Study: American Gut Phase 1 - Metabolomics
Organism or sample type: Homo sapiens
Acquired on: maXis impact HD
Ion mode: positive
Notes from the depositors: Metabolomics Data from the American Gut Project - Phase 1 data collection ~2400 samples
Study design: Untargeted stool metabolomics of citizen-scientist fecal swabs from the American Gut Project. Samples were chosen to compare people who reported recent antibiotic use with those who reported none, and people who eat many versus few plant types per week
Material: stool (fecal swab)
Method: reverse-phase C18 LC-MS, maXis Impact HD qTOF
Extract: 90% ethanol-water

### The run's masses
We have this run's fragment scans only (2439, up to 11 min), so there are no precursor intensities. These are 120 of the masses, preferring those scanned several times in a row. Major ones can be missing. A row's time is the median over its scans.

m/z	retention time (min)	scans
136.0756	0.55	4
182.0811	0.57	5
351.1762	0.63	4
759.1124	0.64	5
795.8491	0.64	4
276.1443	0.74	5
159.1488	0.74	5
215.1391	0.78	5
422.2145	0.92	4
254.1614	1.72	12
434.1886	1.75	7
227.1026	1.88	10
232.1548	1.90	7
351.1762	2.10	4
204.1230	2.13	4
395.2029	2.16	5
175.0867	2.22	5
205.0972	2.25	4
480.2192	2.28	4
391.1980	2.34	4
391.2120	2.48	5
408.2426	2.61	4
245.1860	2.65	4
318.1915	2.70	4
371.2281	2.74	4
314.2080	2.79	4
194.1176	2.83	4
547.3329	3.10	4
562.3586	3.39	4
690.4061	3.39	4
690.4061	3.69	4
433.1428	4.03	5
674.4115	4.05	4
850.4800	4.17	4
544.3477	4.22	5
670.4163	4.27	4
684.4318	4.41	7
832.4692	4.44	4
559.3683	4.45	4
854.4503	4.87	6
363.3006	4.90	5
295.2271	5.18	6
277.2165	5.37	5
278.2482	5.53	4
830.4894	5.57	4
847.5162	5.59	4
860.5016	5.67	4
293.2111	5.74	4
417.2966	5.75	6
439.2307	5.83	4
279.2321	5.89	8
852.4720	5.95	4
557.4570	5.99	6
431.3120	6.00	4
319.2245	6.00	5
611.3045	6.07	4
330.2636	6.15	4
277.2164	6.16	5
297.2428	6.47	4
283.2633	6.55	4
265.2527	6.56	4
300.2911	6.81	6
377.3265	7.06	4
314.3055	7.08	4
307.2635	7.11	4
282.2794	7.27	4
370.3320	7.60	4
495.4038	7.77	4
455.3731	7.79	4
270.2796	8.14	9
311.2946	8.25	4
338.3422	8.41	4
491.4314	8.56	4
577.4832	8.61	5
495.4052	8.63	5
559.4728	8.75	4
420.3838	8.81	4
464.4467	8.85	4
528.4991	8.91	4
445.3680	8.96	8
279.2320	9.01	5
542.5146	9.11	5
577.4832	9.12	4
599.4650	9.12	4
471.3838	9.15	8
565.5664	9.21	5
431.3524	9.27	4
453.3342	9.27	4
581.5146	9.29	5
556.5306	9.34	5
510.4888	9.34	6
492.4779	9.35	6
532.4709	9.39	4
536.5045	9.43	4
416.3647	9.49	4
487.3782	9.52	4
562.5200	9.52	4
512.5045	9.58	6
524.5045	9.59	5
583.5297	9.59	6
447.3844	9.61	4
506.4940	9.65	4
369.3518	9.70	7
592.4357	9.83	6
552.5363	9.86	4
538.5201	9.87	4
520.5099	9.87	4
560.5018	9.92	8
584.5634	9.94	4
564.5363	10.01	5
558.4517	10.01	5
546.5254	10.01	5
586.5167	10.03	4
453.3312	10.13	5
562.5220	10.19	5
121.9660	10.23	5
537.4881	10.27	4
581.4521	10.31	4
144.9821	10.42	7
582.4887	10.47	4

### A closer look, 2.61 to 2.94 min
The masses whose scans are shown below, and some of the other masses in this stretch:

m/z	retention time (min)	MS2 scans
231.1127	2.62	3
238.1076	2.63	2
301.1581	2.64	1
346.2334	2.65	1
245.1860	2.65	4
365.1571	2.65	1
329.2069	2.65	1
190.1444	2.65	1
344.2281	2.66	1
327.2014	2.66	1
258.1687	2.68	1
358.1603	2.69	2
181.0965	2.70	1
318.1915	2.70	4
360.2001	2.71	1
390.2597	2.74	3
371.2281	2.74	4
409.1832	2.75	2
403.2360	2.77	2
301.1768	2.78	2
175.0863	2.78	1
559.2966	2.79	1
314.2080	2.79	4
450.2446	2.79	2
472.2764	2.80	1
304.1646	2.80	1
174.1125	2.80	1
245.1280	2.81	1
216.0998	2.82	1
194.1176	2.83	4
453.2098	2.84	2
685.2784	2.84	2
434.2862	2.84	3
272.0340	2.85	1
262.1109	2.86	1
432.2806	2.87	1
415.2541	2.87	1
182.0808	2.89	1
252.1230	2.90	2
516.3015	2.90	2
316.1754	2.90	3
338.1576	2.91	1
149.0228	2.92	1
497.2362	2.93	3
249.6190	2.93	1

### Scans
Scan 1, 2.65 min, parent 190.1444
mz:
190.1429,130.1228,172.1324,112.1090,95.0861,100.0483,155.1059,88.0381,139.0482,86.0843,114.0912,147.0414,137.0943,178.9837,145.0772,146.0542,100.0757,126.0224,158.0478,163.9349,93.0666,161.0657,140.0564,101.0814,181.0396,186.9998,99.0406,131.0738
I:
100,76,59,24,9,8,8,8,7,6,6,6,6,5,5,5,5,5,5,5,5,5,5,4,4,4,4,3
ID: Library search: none. No confident formula. Losses from the precursor: H2O to 172.1324, H2O + NH3 to 155.1059, C2H4O2 to 130.1228. Low-mass fragments fit 130.1228 C7H16NO+, 114.0912 C6H12NO+, 100.0757 C5H10NO+.

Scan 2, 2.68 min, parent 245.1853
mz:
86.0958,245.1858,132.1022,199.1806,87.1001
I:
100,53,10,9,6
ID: Putatively Leucylleucine (C12H24N2O3, [M+H]+): CC(C)CC(N)C(=O)NC(CC(C)C)C(=O)O Ambiguous: H-Leu-Ile-OH (CCC(C)C(NC(=O)C(N)CC(C)C)C(=O)O) fits too.
Peaks:
  m/z 86.0958 C5H12N+ loss of C7H13NO3
  m/z 132.1022 C6H14NO2+ loss of C6H11NO
  m/z 199.1806 C11H23N2O+ loss of CH2O2
  m/z 245.1858 C12H25N2O3+ precursor

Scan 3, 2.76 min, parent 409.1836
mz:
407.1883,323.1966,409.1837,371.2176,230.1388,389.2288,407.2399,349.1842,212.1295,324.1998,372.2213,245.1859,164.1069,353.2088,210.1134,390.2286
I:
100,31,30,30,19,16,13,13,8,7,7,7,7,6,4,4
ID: Ion formula C16H34KO9+; adduct and structure open. Another ion of the same compound would help confirm this. Some main peaks are unassigned, so the spectrum may be mixed.

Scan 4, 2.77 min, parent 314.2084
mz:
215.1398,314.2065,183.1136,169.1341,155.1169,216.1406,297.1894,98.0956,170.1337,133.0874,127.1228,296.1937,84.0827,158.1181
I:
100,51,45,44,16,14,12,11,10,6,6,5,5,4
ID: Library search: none. No confident formula. Low-mass fragments fit 127.1228 C7H15N2+, 98.0956 C6H12N+.

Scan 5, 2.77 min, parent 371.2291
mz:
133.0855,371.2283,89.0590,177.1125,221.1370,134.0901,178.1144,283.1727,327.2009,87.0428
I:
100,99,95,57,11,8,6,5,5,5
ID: [M+H]+ of C16H34O9, probably Octaethylene glycol, OCCOCCOCCOCCOCCOCCOCCOCCO. Class: Organooxygen compounds.
Peaks:
  m/z 89.0590 C4H9O2+ (piece *CCOCCO)
  m/z 133.0855 C6H13O3+ (piece *CCOCCOCCO)
  m/z 177.1125 C8H17O4+ (piece *CCOCCOCCOCCO)
  m/z 221.1370 C10H21O5+ (piece *CCOCCOCCOCCOCCO)
  m/z 327.2009 C14H31O8+ loss of C2H4O
  m/z 371.2283 C16H35O9+ precursor
Possible structures for C16H34O9 [M+H]+ (probability):
  Octaethylene glycol, OCCOCCOCCOCCOCCOCCOCCOCCO (90%)
  something else (10%)

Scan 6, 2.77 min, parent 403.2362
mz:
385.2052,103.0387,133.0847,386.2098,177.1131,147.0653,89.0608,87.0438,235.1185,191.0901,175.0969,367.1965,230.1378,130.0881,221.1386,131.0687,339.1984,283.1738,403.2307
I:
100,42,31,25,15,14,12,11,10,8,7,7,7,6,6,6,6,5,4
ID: Likely magnesium adduct ion: MgC14H36N4O6Na+.

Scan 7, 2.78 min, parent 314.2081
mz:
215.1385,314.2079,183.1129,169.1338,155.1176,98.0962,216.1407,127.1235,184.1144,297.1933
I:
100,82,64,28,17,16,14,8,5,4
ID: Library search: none. Tentative formulas, best first: C15H28N3O4+ 0.14. Low-mass fragments fit 169.1338 C9H17N2O+, 155.1176 C8H15N2O+, 98.0962 C6H12N+.

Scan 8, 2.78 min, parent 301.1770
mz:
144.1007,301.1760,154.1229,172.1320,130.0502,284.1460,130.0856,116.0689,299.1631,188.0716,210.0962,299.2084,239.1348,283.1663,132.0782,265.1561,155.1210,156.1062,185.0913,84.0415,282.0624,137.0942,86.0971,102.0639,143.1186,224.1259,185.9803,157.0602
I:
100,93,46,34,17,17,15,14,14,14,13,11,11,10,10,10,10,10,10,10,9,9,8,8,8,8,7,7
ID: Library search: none. Tentative formulas, best first: C15H21N6O+ 0.09. Losses from the precursor: H2O to 283.1663, 2 H2O to 265.1561. Low-mass fragments fit 157.0602 C6H9N2O3+, 154.1229 C9H16NO+, 130.0502 C5H8NO3+.

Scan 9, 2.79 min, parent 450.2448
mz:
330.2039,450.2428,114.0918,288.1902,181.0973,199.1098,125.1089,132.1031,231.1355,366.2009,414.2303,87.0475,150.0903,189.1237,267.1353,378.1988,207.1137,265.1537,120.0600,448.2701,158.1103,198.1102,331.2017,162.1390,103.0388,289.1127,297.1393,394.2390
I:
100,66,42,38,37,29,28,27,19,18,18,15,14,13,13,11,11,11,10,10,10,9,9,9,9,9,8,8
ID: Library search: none. No confident formula. Losses from the precursor: C6H10O5 to 288.1902. Low-mass fragments fit 103.0388 C4H7O3+.

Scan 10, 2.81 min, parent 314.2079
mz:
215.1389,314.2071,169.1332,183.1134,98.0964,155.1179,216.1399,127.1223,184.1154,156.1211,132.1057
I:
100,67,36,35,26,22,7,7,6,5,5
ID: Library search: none. No confident formula. Low-mass fragments fit 169.1332 C9H17N2O+, 155.1179 C8H15N2O+, 127.1223 C7H15N2+, 98.0964 C6H12N+.

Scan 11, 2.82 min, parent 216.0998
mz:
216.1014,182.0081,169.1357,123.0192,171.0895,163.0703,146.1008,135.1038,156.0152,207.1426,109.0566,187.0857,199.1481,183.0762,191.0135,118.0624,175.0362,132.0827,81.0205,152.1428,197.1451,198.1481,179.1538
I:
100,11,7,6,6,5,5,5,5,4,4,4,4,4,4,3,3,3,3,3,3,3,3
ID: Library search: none. No confident formula.

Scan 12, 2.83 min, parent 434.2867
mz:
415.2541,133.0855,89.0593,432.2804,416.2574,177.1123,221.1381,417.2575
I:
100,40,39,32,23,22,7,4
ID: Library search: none. No confident formula. Low-mass fragments fit 133.0855 C6H13O3+, 89.0593 C4H9O2+.

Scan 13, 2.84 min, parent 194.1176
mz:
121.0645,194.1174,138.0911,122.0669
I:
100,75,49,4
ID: Ion C11H16NO2+, likely [M+H]+ of C11H15NO2; structure open. Class: Phenols.
Peaks:
  m/z 121.0645 C8H9O+ loss of C3H7NO
  m/z 138.0911 C8H12NO+ loss of C3H4O
  m/z 194.1174 C11H16NO2+ precursor
Possible structures for C11H15NO2 [M+H]+ (probability):
  N-[2-(4-hydroxyphenyl)ethyl]propanamide, CCC(=O)NCCc1ccc(O)cc1 (48%)
  something else (52%)

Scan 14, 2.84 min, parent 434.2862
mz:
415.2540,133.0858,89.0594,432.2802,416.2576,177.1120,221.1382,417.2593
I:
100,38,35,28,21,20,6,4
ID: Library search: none. No confident formula. Low-mass fragments fit 133.0858 C6H13O3+, 89.0594 C4H9O2+.

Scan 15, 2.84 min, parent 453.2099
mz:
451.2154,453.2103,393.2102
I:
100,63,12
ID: Ion formula C18H38KO10+; adduct and structure open. Another ion of the same compound would help confirm this.

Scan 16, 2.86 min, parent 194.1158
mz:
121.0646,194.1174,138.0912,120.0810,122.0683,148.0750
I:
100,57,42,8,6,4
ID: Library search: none. No confident formula. Low-mass fragments fit 138.0912 C8H12NO+, 121.0646 C8H9O+, 120.0810 C8H10N+.

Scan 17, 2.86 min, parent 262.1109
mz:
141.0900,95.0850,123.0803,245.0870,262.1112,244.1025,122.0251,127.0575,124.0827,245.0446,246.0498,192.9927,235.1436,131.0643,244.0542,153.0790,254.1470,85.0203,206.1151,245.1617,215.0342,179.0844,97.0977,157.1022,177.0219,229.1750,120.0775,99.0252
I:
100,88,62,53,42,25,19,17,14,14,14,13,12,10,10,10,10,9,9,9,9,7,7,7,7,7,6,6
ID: Ion formula C11H20NO4S+; adduct and structure open. Class: Carboxylic acids and derivatives.
Peaks:
  m/z 95.0850 C7H11+ loss of C4H9NO4S
  m/z 99.0252 C5H7S+ loss of C6H13NO4
  m/z 123.0803 C8H11O+ loss of C3H9NO3S
  m/z 127.0575 C7H11S+ loss of C4H9NO4
  m/z 141.0900 C8H13O2+ loss of C3H7NO2S
  m/z 177.0219 C6H9O4S+ loss of C5H11N
  m/z 262.1112 C11H20NO4S+ precursor

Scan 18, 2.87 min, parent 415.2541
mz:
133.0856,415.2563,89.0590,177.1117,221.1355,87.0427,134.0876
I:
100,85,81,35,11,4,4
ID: Neutral formula C18H38O10 ([M+H]+); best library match Nonaethylene glycol, SMILES OCCOCCOCCOCCOCCOCCOCCOCCOCCO. Belongs to Organic oxygen compounds > Organooxygen compounds.
Peaks:
  m/z 89.0590 C4H9O2+ (piece *CCOCCO)
  m/z 133.0856 C6H13O3+ (piece *CCOCCOCCO)
  m/z 177.1117 C8H17O4+ (piece *CCOCCOCCOCCO)
  m/z 415.2563 C18H39O10+ precursor

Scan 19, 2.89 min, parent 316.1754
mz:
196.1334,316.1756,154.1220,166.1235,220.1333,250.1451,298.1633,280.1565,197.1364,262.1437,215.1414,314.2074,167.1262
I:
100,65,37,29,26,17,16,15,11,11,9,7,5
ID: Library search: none. Tentative formulas, best first: C15H26NO6+ 0.91. Top candidate: [M+H]+ of C15H25NO6. If C15H26NO6+: assigned ions: 298.1633 C15H24NO5+, 262.1437 C15H20NO3+, 220.1333 C13H18NO2+, 196.1334 C11H18NO2+, 154.1220 C9H16NO+. Losses from the precursor: H2O to 298.1633, 3 H2O to 262.1437, C6H10O5 to 154.1220.

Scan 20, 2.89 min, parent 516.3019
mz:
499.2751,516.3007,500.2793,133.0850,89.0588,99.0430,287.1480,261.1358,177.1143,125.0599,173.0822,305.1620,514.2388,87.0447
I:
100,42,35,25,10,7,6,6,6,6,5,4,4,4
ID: Ion C22H46NO12+, likely [M+NH4]+ of C22H42O12; structure open.
Peaks:
  m/z 87.0447 C4H7O2+
  m/z 89.0588 C4H9O2+
  m/z 99.0430 C5H7O2+
  m/z 125.0599 C7H9O2+
  m/z 133.0850 C6H13O3+
  m/z 499.2751 C22H43O12+ loss of NH3
  m/z 516.3007 C22H46NO12+ precursor
Possible structures for C22H42O12 [M+NH4]+ (probability):
  OCCOCCOCCOCCOC1COC2C(OCCOCCOCCOCCO)COC12 (46%)
  O=C(CCCCC(=O)OCCOCCOCCOCCO)OCCOCCOCCOCCO (7%)
  something else (47%)

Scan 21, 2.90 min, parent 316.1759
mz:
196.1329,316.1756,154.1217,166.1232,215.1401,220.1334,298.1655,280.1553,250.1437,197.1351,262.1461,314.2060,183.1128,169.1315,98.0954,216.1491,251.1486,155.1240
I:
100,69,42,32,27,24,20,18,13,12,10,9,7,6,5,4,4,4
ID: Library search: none. No confident formula. Losses from the precursor: H2O to 298.1655, 2 H2O to 280.1553, C6H10O5 to 154.1217.

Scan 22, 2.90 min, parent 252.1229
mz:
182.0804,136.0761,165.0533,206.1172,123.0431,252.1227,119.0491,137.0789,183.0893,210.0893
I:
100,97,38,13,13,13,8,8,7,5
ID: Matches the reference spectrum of Tyr-C4:0. Formula C13H17NO4, ion [M+H]+, structure CCCC(=O)NC(Cc1ccc(O)cc1)C(=O)O.
Peaks:
  m/z 119.0491 C8H7O+ loss of C5H11NO3
  m/z 123.0431 C7H7O2+ loss of C6H11NO2
  m/z 136.0761 C8H10NO+ tyrosine immonium
  m/z 165.0533 C9H9O3+ (piece *C(Cc1ccc(O)cc1)C(=O)O)
  m/z 182.0804 C9H12NO3+ (piece *NC(Cc1ccc(O)cc1)C(=O)O)
  m/z 206.1172 C12H16NO2+ loss of CH2O2
  m/z 252.1227 C13H18NO4+ precursor

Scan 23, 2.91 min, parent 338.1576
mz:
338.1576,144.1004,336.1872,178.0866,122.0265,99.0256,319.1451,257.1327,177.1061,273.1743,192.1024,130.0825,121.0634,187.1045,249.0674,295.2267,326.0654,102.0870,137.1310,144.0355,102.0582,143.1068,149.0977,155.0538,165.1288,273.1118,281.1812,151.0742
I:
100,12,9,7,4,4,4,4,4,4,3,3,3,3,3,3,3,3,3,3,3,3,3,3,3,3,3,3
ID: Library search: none. No confident formula. Low-mass fragments fit 143.1068 C8H15O2+.

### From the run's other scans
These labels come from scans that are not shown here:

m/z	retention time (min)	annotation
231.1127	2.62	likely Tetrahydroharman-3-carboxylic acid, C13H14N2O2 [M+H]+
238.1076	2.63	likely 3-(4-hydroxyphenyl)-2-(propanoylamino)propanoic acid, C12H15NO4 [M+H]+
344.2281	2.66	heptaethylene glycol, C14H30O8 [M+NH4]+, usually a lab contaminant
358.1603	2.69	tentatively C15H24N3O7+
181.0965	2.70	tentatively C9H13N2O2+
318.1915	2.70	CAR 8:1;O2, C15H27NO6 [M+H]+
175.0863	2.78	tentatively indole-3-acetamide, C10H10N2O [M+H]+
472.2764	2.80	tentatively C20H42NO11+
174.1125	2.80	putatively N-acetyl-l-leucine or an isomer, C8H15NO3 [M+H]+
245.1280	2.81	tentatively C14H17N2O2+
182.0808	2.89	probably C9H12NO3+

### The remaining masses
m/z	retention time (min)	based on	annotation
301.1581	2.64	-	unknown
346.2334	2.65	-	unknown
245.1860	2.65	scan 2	putatively Leucylleucine or an isomer, C12H24N2O3 [M+H]+
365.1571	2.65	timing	probably [M+K]+ of the molecule that gives 344.2281 (heptaethylene glycol), usually a lab contaminant
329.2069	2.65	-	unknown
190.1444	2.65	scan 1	unknown
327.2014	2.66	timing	probably [M+H]+ of the molecule that gives 344.2281 (heptaethylene glycol), usually a lab contaminant
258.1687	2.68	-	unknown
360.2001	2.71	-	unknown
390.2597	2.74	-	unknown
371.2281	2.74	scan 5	likely Octaethylene glycol, C16H34O9 [M+H]+, usually a lab contaminant
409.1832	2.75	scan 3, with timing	probably [M+K]+ of the molecule that gives 371.2281 (likely Octaethylene glycol), usually a lab contaminant
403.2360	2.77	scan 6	probably a magnesium adduct ion
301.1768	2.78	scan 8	unknown
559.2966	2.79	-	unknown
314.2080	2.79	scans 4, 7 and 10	unknown
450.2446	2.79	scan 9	unknown
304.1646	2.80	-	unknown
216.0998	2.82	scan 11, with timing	probably [M+Na]+ of the molecule that gives 194.1176 (C11H15NO2)
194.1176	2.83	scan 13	probably C11H15NO2 [M+H]+
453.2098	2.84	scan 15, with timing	probably [M+K]+ of the molecule that gives 415.2541 (putatively Nonaethylene glycol), usually a lab contaminant
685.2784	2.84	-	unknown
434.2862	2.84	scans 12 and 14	unknown
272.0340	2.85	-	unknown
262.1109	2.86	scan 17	C11H20NO4S+
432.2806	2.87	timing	probably [M+NH4]+ of the molecule that gives 415.2541 (putatively Nonaethylene glycol), usually a lab contaminant
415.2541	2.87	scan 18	putatively Nonaethylene glycol, C18H38O10 [M+H]+, usually a lab contaminant
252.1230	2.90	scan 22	putatively Tyr-C4:0, C13H17NO4 [M+H]+
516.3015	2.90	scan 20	probably C22H42O12 [M+NH4]+
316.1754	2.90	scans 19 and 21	unknown
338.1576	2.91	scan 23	unknown
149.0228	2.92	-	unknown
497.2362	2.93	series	likely an ethoxylated polymer, in a series 44.026 Da apart in neutral mass
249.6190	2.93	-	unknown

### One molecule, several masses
- At 2.66 min, 3 masses probably come from one molecule, heptaethylene glycol (C14H30O8), usually a lab contaminant: 344.2281 [M+NH4]+, 327.2014 [M+H]+ and 365.1571 [M+K]+.
- At 2.74 min, 2 masses probably come from one molecule, likely Octaethylene glycol (C16H34O9), usually a lab contaminant: 371.2281 [M+H]+ and 409.1832 [M+K]+.
- At 2.83 min, 2 masses probably come from one molecule, C11H15NO2: 194.1176 [M+H]+ and 216.0998 [M+Na]+.
- At 2.87 min, 3 masses probably come from one molecule, putatively Nonaethylene glycol (C18H38O10), usually a lab contaminant: 415.2541 [M+H]+, 432.2806 [M+NH4]+ and 453.2098 [M+K]+.